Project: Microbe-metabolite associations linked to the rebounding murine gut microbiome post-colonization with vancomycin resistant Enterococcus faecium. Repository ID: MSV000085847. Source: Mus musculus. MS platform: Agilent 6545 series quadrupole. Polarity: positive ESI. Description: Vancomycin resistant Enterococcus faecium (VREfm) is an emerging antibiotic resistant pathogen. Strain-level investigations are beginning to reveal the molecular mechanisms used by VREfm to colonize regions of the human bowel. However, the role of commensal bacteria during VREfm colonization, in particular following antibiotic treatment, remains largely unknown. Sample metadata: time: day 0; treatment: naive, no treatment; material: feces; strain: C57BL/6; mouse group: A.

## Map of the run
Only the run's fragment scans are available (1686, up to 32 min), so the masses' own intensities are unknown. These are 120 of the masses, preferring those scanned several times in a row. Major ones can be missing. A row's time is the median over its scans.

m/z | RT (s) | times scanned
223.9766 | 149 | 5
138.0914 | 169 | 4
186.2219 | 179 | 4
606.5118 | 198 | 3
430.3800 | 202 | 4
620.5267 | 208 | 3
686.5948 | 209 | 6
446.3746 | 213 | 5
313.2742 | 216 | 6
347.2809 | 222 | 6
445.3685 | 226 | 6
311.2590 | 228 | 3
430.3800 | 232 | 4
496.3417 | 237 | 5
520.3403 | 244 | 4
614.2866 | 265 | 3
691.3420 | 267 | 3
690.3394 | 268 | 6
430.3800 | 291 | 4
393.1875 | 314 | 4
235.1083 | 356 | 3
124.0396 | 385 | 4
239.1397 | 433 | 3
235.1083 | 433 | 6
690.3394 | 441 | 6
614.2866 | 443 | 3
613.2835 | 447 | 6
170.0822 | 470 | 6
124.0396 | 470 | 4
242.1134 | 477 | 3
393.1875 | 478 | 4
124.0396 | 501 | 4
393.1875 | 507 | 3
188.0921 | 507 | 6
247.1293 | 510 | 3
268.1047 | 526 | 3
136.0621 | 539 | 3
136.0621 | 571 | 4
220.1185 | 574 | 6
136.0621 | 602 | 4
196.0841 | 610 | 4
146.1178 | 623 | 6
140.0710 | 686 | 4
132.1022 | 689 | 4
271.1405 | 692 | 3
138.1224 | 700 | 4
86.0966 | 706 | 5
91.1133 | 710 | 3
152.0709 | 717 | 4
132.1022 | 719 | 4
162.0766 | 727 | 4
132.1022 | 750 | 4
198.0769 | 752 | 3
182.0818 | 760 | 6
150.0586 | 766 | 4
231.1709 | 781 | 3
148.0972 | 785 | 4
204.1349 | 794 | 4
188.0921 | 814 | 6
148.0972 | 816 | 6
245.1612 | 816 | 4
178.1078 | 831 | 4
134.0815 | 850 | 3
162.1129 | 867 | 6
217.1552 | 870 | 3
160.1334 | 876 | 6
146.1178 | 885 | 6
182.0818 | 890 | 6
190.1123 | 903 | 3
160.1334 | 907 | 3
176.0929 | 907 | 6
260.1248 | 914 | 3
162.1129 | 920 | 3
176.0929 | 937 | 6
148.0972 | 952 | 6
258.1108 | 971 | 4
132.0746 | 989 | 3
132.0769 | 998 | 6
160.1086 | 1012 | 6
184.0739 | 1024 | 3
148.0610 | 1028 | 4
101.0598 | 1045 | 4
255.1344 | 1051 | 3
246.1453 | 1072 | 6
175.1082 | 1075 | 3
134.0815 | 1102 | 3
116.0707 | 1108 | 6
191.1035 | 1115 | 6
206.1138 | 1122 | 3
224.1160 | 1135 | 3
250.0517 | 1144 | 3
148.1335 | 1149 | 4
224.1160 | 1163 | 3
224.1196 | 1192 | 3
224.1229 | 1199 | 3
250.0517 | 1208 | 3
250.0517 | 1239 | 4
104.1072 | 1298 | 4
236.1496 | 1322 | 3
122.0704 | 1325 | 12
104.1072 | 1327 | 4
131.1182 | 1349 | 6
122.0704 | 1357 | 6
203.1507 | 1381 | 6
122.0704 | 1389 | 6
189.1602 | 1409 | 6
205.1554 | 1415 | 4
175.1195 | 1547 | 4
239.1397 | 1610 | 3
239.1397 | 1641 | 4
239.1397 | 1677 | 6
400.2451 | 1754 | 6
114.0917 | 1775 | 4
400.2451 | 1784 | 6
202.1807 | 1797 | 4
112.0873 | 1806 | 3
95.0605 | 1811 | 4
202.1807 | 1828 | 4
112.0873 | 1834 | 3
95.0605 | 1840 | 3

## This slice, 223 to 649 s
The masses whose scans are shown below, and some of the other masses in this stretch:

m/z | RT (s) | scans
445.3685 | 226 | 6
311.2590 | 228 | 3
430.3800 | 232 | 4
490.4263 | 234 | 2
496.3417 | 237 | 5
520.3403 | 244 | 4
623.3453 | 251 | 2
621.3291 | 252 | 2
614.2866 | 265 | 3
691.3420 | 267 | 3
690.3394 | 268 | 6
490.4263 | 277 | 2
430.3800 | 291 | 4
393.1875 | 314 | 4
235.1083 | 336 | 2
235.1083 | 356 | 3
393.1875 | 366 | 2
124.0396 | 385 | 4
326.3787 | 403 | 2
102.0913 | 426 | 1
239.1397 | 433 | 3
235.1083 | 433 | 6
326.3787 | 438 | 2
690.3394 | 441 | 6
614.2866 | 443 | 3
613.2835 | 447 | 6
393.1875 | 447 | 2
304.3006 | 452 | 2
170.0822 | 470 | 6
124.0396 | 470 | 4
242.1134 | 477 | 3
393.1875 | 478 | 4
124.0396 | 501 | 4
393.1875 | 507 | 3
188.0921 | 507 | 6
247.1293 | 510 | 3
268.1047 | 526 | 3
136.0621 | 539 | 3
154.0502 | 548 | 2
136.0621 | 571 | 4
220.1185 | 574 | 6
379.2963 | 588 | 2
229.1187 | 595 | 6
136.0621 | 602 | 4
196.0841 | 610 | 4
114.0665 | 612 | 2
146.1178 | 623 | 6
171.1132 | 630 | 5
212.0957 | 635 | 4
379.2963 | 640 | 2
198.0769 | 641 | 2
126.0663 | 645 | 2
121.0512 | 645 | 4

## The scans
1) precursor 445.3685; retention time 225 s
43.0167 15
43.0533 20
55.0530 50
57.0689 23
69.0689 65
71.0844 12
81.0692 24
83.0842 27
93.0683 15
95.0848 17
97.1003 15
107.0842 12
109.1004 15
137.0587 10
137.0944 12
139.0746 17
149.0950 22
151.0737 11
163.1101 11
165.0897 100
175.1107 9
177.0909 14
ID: Ion formula C29H49O3+; adduct and structure open. This scan alone may not settle the call.
Possible structures for C29H48O3 [M+H]+ (probability):
  Cc1c(C)c2c(c(C)c1O)CC(=O)C(C)(CCCC(C)CCCC(C)CCCC(C)C)O2 (0.07)
  Cc1c(C)c2c(c(C=O)c1O)CCC(C)(CCCC(C)CCCC(C)CCCC(C)C)O2 (0.07)
  Cc1cc2c(c(C)c1OC=O)CCC(C)(CCCC(C)CCCC(C)CCCC(C)C)O2 (0.06)
  Cc1c(OC=O)cc2c(c1C)OC(C)(CCCC(C)CCCC(C)CCCC(C)C)CC2 (0.04)
  Cc1c(O)c(C=O)c(C)c2c1CCC(C)(CCCC(C)CCCC(C)CCCC(C)C)O2 (0.04)
  not listed (0.72)

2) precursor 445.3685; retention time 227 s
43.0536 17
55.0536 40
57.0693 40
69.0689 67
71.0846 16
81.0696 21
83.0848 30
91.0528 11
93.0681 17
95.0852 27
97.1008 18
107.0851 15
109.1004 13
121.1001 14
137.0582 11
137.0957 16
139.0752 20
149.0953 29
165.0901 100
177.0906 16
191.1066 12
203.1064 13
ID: Tentative composition C29H49O3+.

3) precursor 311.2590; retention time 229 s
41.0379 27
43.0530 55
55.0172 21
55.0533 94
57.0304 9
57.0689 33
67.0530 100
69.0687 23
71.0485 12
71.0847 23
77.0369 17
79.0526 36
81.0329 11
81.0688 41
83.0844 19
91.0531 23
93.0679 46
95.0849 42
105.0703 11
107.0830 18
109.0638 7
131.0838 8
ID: Ion formula C19H35O3+; adduct and structure open.

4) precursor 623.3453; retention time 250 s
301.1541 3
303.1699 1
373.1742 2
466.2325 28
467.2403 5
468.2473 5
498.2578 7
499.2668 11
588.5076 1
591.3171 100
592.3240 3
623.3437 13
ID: Mass differences fit CH4O to 591.3171. Tentative formulas, best first: C34H47N4O7+ 0.11. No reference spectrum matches.

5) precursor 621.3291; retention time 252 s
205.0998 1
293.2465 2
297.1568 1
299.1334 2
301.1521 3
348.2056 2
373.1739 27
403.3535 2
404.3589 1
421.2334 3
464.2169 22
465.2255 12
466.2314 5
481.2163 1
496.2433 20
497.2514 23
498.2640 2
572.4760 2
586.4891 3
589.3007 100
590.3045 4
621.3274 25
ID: Mass differences fit CH4O to 589.3007. Tentative composition C34H45N4O7+. This scan alone may not settle the call.

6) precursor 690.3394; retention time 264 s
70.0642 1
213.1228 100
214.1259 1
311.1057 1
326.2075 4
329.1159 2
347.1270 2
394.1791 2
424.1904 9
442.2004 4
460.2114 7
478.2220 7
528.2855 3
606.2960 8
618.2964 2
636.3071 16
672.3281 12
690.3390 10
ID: Ion C30H52N5O11S+, likely [M+H]+ of C30H51N5O11S; structure open. This scan alone may not settle the call.
Possible structures for C30H51N5O11S [M+H]+ (probability):
  CSCCC(NCC(=O)C(O)C(O)C(O)CO)C(=O)NC(C)C(=O)NC(CC(C)C)C(=O)N1CCCC1C(=O)N1CCCC1C(=O)O (in silico) (0.16)
  not listed (0.84)

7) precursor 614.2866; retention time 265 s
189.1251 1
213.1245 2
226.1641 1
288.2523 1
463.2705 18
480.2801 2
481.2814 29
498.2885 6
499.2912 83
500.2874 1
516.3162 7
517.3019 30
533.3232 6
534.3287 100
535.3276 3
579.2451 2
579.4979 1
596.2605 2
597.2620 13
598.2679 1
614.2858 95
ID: Tentative composition C26H49N2O10S2+. What was isolated is the M+1 isotope of that ion.

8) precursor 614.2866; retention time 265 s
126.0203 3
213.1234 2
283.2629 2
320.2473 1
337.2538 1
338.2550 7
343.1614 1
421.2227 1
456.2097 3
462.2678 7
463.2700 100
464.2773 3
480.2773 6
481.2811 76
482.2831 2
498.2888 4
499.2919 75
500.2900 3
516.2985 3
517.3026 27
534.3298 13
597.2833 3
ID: Ion C26H49N2O10S2+, likely [M+NH4]+ of C26H45NO10S2; structure open. What was isolated is the M+1 isotope of that ion.

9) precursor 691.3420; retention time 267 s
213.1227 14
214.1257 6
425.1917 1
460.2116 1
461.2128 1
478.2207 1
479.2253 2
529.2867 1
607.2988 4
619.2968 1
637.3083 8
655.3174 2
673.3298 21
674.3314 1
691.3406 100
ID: Ion C30H52N5O11S+, likely [M+H]+ of C30H51N5O11S; structure open. What was isolated is the M+1 isotope of that ion.

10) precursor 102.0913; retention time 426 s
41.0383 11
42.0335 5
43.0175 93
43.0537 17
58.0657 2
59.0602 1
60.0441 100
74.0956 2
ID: Ion formula C5H12NO+; adduct and structure open.

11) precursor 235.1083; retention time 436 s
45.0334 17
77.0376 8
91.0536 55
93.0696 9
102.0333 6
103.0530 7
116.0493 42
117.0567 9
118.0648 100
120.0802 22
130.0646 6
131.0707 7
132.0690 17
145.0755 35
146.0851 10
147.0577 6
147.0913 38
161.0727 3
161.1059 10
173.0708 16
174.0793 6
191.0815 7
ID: Ion C12H15N2O3+, likely [M+H]+ of C12H14N2O3; structure open.
Possible structures for C12H14N2O3 [M+H]+ (probability):
  4-(2-hydroxyethyl)-6,7-dimethyl-1H-quinoxaline-2,3-dione, Cc1cc2[nH]c(=O)c(=O)n(CCO)c2cc1C (0.51)
  not listed (0.49)

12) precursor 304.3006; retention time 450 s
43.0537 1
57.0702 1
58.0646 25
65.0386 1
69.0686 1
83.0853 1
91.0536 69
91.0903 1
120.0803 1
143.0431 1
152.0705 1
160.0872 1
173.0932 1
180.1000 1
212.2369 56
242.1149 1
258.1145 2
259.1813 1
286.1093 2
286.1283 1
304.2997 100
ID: Benzododecinium, CCCCCCCCCCCC[N+](C)(C)Cc1ccccc1 or a close isomer (C21H38N, [M]+). Class: Benzene and substituted derivatives.

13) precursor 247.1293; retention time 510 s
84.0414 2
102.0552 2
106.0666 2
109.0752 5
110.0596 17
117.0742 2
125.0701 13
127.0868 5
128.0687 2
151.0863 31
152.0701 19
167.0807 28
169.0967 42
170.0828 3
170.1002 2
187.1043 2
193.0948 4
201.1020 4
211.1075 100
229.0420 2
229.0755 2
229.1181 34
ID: Ion C10H19N2O5+, likely [M+H]+ of C10H18N2O5; structure open.
Possible structures for C10H18N2O5 [M+H]+ (probability):
  2,4-diacetamido-2,4,6-trideoxy-altrose, CC(=O)NC1C(C)OC(O)C(NC(C)=O)C1O (0.45)
  CC(=O)NC1C(O)OC(C)C(O)C1NC(C)=O (0.15)
  CC(=O)NC(C(O)O)C1OC(C)C1NC(C)=O (0.08)
  CC(=O)NC1(NC(C)=O)C(O)CC(O)OC1C (0.03)
  not listed (0.29)

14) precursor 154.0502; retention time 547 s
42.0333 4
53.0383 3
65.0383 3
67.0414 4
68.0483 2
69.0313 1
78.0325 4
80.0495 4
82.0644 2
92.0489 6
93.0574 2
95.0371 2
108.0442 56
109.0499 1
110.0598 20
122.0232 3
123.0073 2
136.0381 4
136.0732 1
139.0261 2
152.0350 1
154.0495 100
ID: Ion C7H8NO3+, likely [M+H]+ of C7H7NO3; structure open.
Possible structures for C7H7NO3 [M+H]+ (probability):
  1-Methyl-6-oxo-1,6-dihydropyridine-3-carboxylic acid, Cn1cc(C(=O)O)ccc1=O (0.17)
  not listed (0.83)

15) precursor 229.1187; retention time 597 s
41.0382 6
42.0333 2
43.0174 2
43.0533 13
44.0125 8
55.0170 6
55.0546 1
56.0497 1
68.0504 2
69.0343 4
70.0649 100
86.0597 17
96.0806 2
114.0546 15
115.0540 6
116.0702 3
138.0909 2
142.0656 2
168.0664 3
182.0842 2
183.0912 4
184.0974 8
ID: Ion C10H17N2O4+, likely [M+H]+ of C10H16N2O4; structure open. Class: Carboxylic acids and derivatives.
Possible structures for C10H16N2O4 [M+H]+ (probability):
  NC(=O)CCCC(=O)N1CCCC1C(=O)O (in silico) (0.13)
  CC(CC(N)=O)C(=O)N1CCCC1C(=O)O (0.04)
  not listed (0.83)

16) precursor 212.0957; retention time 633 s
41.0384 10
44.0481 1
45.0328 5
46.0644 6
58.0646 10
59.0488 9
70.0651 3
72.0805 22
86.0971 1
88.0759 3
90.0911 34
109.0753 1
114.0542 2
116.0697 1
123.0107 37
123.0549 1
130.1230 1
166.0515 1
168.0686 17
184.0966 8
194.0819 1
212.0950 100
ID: Ion formula C7H18NO4S+; adduct and structure open. Class: Organic sulfonic acids and derivatives.

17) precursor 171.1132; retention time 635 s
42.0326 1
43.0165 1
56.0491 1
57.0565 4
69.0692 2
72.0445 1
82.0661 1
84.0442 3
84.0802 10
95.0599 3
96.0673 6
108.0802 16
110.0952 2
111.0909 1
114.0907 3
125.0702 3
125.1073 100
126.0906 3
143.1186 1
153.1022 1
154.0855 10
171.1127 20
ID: Ion C8H15N2O2+, likely [M+H]+ of C8H14N2O2; structure open. Class: Carboxylic acids and derivatives.

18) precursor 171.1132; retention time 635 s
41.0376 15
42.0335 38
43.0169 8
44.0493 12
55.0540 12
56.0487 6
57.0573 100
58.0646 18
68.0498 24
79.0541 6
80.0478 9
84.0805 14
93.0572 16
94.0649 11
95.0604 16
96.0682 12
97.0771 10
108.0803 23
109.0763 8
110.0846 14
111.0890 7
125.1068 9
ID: Ion C8H15N2O2+, likely [M+H]+ of C8H14N2O2; structure open.

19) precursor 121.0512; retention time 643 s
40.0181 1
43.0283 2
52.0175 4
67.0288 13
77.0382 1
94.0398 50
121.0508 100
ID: Purine, C5H4N4, [M+H]+, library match (level 2). SMILES c1ncc2nc[nH]c2n1 A positional isomer or stereoisomer could give the same spectrum. Belongs to Organoheterocyclic compounds / Imidazopyrimidines.

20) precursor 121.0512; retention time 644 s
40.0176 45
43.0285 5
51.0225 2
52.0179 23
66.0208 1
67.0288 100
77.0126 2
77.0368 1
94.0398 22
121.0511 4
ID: Putatively Purine (C5H4N4, [M+H]+): c1ncc2nc[nH]c2n1. Class: Imidazopyrimidines.

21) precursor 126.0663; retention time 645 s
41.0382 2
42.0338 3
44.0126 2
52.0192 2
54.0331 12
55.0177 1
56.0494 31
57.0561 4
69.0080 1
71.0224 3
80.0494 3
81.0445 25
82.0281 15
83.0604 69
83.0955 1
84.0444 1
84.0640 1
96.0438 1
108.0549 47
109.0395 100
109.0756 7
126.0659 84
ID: Putatively 5-methylcytosine (C5H7N3O, [M+H]+): Cc1c[nH]c(=O)nc1N A positional isomer or stereoisomer could give the same spectrum. (Diazines)

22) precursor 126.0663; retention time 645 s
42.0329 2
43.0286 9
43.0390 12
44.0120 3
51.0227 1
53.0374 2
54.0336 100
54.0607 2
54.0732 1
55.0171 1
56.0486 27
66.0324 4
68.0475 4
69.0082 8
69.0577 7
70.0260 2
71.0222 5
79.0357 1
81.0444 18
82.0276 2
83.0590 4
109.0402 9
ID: 5-methylcytosine, C5H7N3O, [M+H]+, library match (level 2). SMILES Cc1c[nH]c(=O)nc1N Stereochemistry is not determined. Class: Diazines.

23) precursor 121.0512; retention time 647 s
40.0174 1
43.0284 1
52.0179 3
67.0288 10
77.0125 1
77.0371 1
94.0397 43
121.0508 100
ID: Level 2: Purine | C5H4N4 | [M+H]+ | c1ncc2nc[nH]c2n1 A positional isomer or stereoisomer could give the same spectrum. (Organoheterocyclic compounds > Imidazopyrimidines)

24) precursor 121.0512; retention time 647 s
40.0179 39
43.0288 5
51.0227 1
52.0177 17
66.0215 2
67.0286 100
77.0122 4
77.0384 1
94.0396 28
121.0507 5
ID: C5H4N4, seen as [M+H]+. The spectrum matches Purine, c1ncc2nc[nH]c2n1 (MSI level 2). Belongs to Organoheterocyclic compounds / Imidazopyrimidines.

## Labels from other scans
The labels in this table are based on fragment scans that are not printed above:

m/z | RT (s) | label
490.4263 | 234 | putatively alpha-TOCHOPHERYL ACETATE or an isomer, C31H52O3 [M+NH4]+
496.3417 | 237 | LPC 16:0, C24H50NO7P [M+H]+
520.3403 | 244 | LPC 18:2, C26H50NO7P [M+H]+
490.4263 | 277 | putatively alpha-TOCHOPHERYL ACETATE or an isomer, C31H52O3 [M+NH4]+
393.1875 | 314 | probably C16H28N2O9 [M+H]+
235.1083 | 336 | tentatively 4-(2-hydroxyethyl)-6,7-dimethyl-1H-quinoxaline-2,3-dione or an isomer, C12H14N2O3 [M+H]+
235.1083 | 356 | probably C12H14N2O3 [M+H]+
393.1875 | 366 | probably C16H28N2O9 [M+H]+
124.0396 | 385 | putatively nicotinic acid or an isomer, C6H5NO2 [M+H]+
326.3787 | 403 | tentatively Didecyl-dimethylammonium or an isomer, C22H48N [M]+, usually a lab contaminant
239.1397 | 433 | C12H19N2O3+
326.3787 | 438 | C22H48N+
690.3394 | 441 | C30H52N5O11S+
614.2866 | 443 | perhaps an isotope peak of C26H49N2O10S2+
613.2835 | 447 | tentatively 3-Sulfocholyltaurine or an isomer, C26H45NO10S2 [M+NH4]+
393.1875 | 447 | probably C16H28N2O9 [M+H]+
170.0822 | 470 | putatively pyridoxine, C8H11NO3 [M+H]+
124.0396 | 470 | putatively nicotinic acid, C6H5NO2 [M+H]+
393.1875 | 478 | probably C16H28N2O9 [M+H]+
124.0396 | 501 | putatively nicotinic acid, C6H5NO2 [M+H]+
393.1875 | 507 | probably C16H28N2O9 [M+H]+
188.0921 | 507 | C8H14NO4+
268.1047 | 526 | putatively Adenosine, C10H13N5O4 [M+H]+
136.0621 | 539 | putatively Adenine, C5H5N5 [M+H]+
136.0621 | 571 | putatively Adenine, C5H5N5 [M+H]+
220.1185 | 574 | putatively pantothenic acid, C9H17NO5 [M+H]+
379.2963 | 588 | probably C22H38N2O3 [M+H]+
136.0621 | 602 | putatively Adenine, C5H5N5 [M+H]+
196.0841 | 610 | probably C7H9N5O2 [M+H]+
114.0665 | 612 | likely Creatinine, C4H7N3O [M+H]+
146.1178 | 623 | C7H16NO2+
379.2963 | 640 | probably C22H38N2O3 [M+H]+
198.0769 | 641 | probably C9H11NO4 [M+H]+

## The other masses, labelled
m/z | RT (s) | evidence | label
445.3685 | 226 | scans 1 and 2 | probably C29H49O3+
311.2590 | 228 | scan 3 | C19H35O3+
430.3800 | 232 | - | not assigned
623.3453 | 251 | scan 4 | not assigned
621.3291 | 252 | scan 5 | tentatively C34H45N4O7+
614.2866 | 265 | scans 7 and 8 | perhaps an isotope peak of C26H49N2O10S2+
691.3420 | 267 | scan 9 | perhaps an isotope peak of C30H52N5O11S+
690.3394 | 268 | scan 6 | probably C30H51N5O11S [M+H]+
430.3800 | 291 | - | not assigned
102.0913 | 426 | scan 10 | C5H12NO+
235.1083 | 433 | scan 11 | probably C12H14N2O3 [M+H]+
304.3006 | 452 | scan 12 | Benzododecinium or an isomer, C21H38N [M]+, usually a lab contaminant
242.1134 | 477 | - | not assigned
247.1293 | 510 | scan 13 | probably C10H18N2O5 [M+H]+
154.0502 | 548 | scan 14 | probably C7H7NO3 [M+H]+
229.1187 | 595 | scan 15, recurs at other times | probably C10H16N2O4 [M+H]+ (perhaps background, or a peak's tail)
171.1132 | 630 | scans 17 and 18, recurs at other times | probably C8H14N2O2 [M+H]+ (perhaps background, or a peak's tail)
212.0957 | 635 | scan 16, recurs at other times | C7H18NO4S+ (perhaps background, or a peak's tail)
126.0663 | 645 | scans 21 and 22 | putatively 5-methylcytosine, C5H7N3O [M+H]+
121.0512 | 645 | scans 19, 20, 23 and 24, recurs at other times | putatively Purine, C5H4N4 [M+H]+ (perhaps background, or a peak's tail)